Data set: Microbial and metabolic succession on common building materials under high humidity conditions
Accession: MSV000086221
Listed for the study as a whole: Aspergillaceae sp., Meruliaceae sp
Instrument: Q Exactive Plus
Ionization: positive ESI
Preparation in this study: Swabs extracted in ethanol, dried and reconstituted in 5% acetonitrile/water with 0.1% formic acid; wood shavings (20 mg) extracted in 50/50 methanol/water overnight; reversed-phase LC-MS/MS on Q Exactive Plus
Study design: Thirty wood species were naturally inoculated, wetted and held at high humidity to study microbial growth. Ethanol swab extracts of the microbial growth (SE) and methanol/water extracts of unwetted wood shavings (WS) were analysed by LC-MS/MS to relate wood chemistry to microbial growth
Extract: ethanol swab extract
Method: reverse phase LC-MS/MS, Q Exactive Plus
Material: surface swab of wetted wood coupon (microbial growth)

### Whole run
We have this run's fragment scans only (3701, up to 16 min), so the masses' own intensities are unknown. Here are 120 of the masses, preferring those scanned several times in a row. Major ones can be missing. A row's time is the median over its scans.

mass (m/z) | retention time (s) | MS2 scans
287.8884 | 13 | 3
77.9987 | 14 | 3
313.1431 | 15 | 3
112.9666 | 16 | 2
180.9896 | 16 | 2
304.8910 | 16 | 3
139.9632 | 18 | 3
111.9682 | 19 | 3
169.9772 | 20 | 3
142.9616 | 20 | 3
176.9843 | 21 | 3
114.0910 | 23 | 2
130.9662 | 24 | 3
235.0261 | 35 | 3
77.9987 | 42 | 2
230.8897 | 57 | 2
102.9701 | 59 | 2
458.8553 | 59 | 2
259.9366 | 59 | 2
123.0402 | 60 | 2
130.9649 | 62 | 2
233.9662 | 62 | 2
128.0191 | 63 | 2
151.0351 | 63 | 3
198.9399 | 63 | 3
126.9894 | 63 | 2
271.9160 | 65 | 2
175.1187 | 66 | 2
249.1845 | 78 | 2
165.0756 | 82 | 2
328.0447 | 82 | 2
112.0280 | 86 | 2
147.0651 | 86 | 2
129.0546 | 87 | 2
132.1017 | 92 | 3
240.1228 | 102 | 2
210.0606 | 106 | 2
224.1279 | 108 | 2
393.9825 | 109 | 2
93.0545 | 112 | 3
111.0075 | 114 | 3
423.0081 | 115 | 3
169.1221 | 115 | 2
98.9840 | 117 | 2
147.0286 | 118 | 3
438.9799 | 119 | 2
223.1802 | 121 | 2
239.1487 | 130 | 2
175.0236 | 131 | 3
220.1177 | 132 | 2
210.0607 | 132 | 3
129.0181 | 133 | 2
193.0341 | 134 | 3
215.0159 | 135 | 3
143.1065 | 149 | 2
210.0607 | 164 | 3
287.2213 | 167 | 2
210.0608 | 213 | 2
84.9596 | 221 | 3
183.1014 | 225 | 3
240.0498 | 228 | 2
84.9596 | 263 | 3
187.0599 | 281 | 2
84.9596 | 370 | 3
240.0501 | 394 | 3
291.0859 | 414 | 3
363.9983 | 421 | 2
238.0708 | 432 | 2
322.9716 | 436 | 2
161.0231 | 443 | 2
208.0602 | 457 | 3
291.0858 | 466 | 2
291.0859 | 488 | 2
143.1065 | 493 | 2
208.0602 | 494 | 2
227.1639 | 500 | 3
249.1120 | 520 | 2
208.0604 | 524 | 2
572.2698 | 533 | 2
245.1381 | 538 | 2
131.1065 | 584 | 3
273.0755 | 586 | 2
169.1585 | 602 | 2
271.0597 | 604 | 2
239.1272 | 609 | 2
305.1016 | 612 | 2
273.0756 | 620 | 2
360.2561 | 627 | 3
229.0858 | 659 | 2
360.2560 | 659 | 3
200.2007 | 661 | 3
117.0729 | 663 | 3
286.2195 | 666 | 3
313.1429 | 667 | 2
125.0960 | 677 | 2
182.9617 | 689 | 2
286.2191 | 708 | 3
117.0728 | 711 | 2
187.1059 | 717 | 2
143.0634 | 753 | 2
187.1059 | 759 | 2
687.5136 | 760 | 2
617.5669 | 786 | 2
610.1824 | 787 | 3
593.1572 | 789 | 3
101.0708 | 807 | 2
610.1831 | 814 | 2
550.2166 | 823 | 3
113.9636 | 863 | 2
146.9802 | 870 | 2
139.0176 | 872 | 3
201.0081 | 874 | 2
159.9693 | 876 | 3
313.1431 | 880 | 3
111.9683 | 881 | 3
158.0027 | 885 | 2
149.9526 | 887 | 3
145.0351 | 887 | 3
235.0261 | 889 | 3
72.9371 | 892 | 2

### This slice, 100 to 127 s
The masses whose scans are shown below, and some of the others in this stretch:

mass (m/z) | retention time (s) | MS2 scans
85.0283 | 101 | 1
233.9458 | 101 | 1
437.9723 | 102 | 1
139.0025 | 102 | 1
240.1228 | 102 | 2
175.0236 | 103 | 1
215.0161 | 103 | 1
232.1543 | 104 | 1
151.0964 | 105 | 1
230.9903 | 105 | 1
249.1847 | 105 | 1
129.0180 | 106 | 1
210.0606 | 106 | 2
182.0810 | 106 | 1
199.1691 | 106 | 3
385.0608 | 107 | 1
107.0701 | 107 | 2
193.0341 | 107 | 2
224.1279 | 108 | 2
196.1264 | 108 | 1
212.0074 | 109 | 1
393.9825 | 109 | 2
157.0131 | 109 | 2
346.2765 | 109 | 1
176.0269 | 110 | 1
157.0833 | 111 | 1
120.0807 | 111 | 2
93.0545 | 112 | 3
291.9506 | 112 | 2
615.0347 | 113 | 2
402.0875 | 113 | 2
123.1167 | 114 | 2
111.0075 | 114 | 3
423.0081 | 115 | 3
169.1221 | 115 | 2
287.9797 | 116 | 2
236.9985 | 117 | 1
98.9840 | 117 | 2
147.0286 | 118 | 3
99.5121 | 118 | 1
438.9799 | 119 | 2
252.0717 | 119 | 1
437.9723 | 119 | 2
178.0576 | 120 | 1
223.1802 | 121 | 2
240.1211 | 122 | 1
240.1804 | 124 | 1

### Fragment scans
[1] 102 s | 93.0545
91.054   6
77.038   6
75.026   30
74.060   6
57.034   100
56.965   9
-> [M+H]+ of C3H8O3; best candidate, uncertain: Glycerol, OCC(O)CO. Estimated probability 0.63. Likely class: Organooxygen compounds. A better scan would help confirm this.
Peak formulas, by exact mass: 57.034 C3H5O+ (loss of 2 H2O)
Ranked candidates for C3H8O3 [M+H]+: 0.63 Glycerol, OCC(O)CO; 0.07 propane-1,1,2-triol, CC(O)C(O)O; 0.03 propane-1,2,2-triol, CC(O)(O)CO; 0.27 something else

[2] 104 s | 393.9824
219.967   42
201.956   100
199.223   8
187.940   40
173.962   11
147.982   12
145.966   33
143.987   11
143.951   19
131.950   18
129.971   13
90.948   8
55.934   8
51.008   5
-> Likely inorganic or metal-containing ion. Estimated probability 0.80.

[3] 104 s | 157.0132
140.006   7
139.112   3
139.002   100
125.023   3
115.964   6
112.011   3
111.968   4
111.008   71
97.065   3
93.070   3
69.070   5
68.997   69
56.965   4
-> Composition C6H5O5+; not identified further. May be an in-source fragment. Estimated probability 1.00.
Peak formulas, by exact mass: 68.997 C3HO2+ (loss of C3H4O3); 111.008 C5H3O3+ (loss of CH2O2)

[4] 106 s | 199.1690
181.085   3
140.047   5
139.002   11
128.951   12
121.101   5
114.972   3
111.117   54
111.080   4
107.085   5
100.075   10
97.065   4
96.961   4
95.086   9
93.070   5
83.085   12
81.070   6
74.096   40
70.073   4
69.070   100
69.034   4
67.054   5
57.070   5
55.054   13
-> Ion C12H23O2+, likely [M+H]+ of C12H22O2; structure open. Estimated probability 0.89.
Peak formulas, by exact mass: 55.054 C4H7+ (loss of C8H16O2); 57.070 C4H9+ (loss of C8H14O2); 67.054 C5H7+ (loss of C7H16O2); 69.070 C5H9+ (loss of C7H14O2); 81.070 C6H9+ (loss of C6H14O2); 83.085 C6H11+ (loss of C6H12O2); 93.070 C7H9+; 95.086 C7H11+ (loss of C5H12O2); 107.085 C8H11+; 111.080 C7H11O+ (loss of C5H12O); 111.117 C8H15+ (loss of C4H8O2); 121.101 C9H13+

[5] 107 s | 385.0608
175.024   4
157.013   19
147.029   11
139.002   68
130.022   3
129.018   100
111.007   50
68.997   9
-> Composition C12H17O14+; not identified further. Estimated probability 1.00. Likely class: Carboxylic acids and derivatives.
Peak formulas, by exact mass: 68.997 C3HO2+; 111.007 C5H3O3+; 129.018 C5H5O4+; 147.029 C5H7O5+; 157.013 C6H5O5+

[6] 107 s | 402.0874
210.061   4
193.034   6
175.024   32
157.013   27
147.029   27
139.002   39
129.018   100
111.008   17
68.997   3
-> Composition C12H20NO14+; not identified further. Estimated probability 0.98.
Peak formulas, by exact mass: 111.008 C5H3O3+; 129.018 C5H5O4+; 147.029 C5H7O5+; 157.013 C6H5O5+; 175.024 C6H7O6+; 193.034 C6H9O7+

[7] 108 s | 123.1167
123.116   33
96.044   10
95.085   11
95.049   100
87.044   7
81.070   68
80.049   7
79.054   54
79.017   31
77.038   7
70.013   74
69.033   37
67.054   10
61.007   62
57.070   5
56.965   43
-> Ion formula probably C9H15+. May be an in-source fragment.

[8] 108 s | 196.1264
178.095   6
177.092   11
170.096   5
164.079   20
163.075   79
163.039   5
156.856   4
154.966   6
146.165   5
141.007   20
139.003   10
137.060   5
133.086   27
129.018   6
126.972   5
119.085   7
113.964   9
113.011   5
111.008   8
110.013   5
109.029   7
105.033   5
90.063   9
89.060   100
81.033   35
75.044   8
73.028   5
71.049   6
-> Not annotated.

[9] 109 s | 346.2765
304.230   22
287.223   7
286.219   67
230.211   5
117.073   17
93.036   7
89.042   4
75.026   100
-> Formula candidates: C19H40NO2S+ 0.41. Losses from the precursor: C3H6 to 304.230.

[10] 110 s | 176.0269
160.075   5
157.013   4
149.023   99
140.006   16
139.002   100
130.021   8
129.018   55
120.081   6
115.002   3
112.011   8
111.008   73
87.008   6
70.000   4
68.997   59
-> Composition C6H7O6+; not identified further. Estimated probability 0.98. Likely class: Carboxylic acids and derivatives. What was isolated is the M+1 isotope of that ion.

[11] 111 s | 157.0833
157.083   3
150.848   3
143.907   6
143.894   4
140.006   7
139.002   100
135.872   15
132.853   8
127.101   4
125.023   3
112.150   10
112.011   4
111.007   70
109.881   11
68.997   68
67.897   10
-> Ion formula probably C6H14NaO3+. A better scan would help confirm this. Some main peaks are unassigned, so the spectrum may be mixed.

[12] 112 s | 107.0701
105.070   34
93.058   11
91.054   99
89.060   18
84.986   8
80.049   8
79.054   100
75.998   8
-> Composition C4H11O3+; not identified further. Some main peaks are unassigned, so the spectrum may be mixed.

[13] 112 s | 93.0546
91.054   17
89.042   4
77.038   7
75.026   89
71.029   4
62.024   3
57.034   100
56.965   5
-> Composition C3H9O3+; not identified further. A better scan would help confirm this.

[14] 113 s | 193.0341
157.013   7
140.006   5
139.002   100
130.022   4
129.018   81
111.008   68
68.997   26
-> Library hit: Citric acid; C6H8O7; [M+H]+; O=C(O)CC(O)(CC(=O)O)C(=O)O. Class: Organic acids and derivatives / Carboxylic acids and derivatives.
Peak formulas, by exact mass: 68.997 C3HO2+ (loss of C3H8O5); 111.008 C5H3O3+; 129.018 C5H5O4+ (loss of CH2O2 + H2O); 157.013 C6H5O5+ (loss of 2 H2O)

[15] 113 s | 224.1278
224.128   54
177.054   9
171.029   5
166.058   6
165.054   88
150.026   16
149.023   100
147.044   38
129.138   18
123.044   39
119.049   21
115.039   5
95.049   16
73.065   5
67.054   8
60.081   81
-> Ion formula probably C12H18NO3+. Estimated probability 0.81.
Peak formulas, by exact mass: 60.081 C3H10N+ (loss of C9H8O3); 67.054 C5H7+ (loss of C7H11NO3); 73.065 C4H9O+ (loss of C8H9NO2); 95.049 C6H7O+ (loss of C6H11NO2); 115.039 C5H7O3+ (loss of C7H11N); 119.049 C8H7O+ (loss of C4H11NO2); 123.044 C7H7O2+ (loss of C5H11NO); 147.044 C9H7O2+; 165.054 C9H9O3+ (loss of C3H9N); 224.128 C12H18NO3+ (precursor)

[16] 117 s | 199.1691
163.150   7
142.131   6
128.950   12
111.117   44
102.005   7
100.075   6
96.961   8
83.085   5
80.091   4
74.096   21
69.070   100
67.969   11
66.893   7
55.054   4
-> Ion C12H23O2+, likely [M+H]+ of C12H22O2; structure open. A better scan would help confirm this. Estimated probability 0.89.
Peak formulas, by exact mass: 69.070 C5H9+ (loss of C7H14O2); 83.085 C6H11+ (loss of C6H12O2); 111.117 C8H15+ (loss of C4H8O2)

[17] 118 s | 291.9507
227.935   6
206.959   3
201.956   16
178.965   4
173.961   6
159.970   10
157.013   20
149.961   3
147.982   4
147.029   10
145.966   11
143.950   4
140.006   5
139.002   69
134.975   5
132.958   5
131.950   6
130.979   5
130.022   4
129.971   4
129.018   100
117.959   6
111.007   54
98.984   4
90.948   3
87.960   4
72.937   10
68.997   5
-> Low-mass fragments fit 111.007 C5H3O3+.

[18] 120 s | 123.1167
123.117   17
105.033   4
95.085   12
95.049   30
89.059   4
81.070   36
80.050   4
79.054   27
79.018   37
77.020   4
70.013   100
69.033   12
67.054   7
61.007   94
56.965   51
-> Composition C9H15+; not identified further. May be an in-source fragment.

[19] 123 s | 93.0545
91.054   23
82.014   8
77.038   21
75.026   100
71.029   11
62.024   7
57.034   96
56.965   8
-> Ion formula probably C3H9O3+. The call may need more than this one scan. Some main peaks are unassigned, so the spectrum may be mixed.

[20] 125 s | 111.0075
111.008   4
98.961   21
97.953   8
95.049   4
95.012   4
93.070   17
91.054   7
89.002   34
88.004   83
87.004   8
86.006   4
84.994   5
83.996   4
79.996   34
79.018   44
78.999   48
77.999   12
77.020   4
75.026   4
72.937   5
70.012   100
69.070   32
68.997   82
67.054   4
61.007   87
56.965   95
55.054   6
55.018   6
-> Composition C5H3O3+; not identified further. May be an in-source fragment. Some main peaks are unassigned, so the spectrum may be mixed.

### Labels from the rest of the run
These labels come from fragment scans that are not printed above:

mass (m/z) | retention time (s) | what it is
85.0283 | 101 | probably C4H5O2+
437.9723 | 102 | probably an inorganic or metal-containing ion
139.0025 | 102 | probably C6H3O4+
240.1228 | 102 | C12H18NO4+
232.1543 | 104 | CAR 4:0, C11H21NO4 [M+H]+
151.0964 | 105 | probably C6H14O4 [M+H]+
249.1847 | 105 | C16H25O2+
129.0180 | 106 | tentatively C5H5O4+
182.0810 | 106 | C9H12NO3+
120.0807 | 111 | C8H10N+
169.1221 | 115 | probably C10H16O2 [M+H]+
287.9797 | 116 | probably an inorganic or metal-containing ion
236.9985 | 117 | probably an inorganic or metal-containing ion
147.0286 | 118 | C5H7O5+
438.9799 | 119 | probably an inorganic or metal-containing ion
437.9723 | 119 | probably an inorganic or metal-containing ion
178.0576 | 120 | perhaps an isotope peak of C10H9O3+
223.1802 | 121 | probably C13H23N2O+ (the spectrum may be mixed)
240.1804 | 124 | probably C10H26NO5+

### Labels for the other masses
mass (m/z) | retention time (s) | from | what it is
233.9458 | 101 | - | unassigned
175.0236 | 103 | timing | probably [M+H-H2O]+ of the molecule that gives 193.0341 (putatively Citric acid)
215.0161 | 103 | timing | probably [M+Na]+ of the molecule that gives 193.0341 (putatively Citric acid)
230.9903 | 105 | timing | probably [M+K]+ of the molecule that gives 193.0341 (putatively Citric acid)
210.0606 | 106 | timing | probably [M+NH4]+ of the molecule that gives 193.0341 (putatively Citric acid)
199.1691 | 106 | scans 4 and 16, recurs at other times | probably C12H22O2 [M+H]+ (perhaps background, or a peak's tail)
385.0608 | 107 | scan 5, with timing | probably [2M+H]+ of the molecule that gives 193.0341 (putatively Citric acid)
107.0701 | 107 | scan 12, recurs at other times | probably C4H11O3+ (the spectrum may be mixed) (perhaps background, or a peak's tail)
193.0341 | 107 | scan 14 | putatively Citric acid, C6H8O7 [M+H]+
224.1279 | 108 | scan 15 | tentatively C12H18NO3+
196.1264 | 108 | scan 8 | unassigned
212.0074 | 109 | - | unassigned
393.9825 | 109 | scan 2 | probably an inorganic or metal-containing ion
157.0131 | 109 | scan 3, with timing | probably [M+H-2H2O]+ of the molecule that gives 193.0341 (putatively Citric acid)
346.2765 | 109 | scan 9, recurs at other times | unassigned (perhaps background, or a peak's tail)
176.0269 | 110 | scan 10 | perhaps an isotope peak of C6H7O6+
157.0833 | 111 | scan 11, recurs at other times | tentatively C6H14NaO3+ (the spectrum may be mixed) (perhaps background, or a peak's tail)
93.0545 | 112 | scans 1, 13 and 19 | tentatively Glycerol, C3H8O3 [M+H]+
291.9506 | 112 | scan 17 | unassigned
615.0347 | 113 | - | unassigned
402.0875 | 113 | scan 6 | C12H20NO14+
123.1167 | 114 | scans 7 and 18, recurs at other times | tentatively C9H15+ (perhaps background, or a peak's tail)
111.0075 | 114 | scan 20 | probably C5H3O3+ (the spectrum may be mixed)
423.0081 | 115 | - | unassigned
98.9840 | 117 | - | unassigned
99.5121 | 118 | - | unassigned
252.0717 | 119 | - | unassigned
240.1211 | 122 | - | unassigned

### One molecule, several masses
- At 107 s, 7 masses probably come from one molecule, putatively Citric acid (C6H8O7): 193.0341 [M+H]+, 215.0161 [M+Na]+, 210.0606 [M+NH4]+, 230.9903 [M+K]+, 175.0236 [M+H-H2O]+, 157.0131 [M+H-2H2O]+ and 385.0608 [2M+H]+.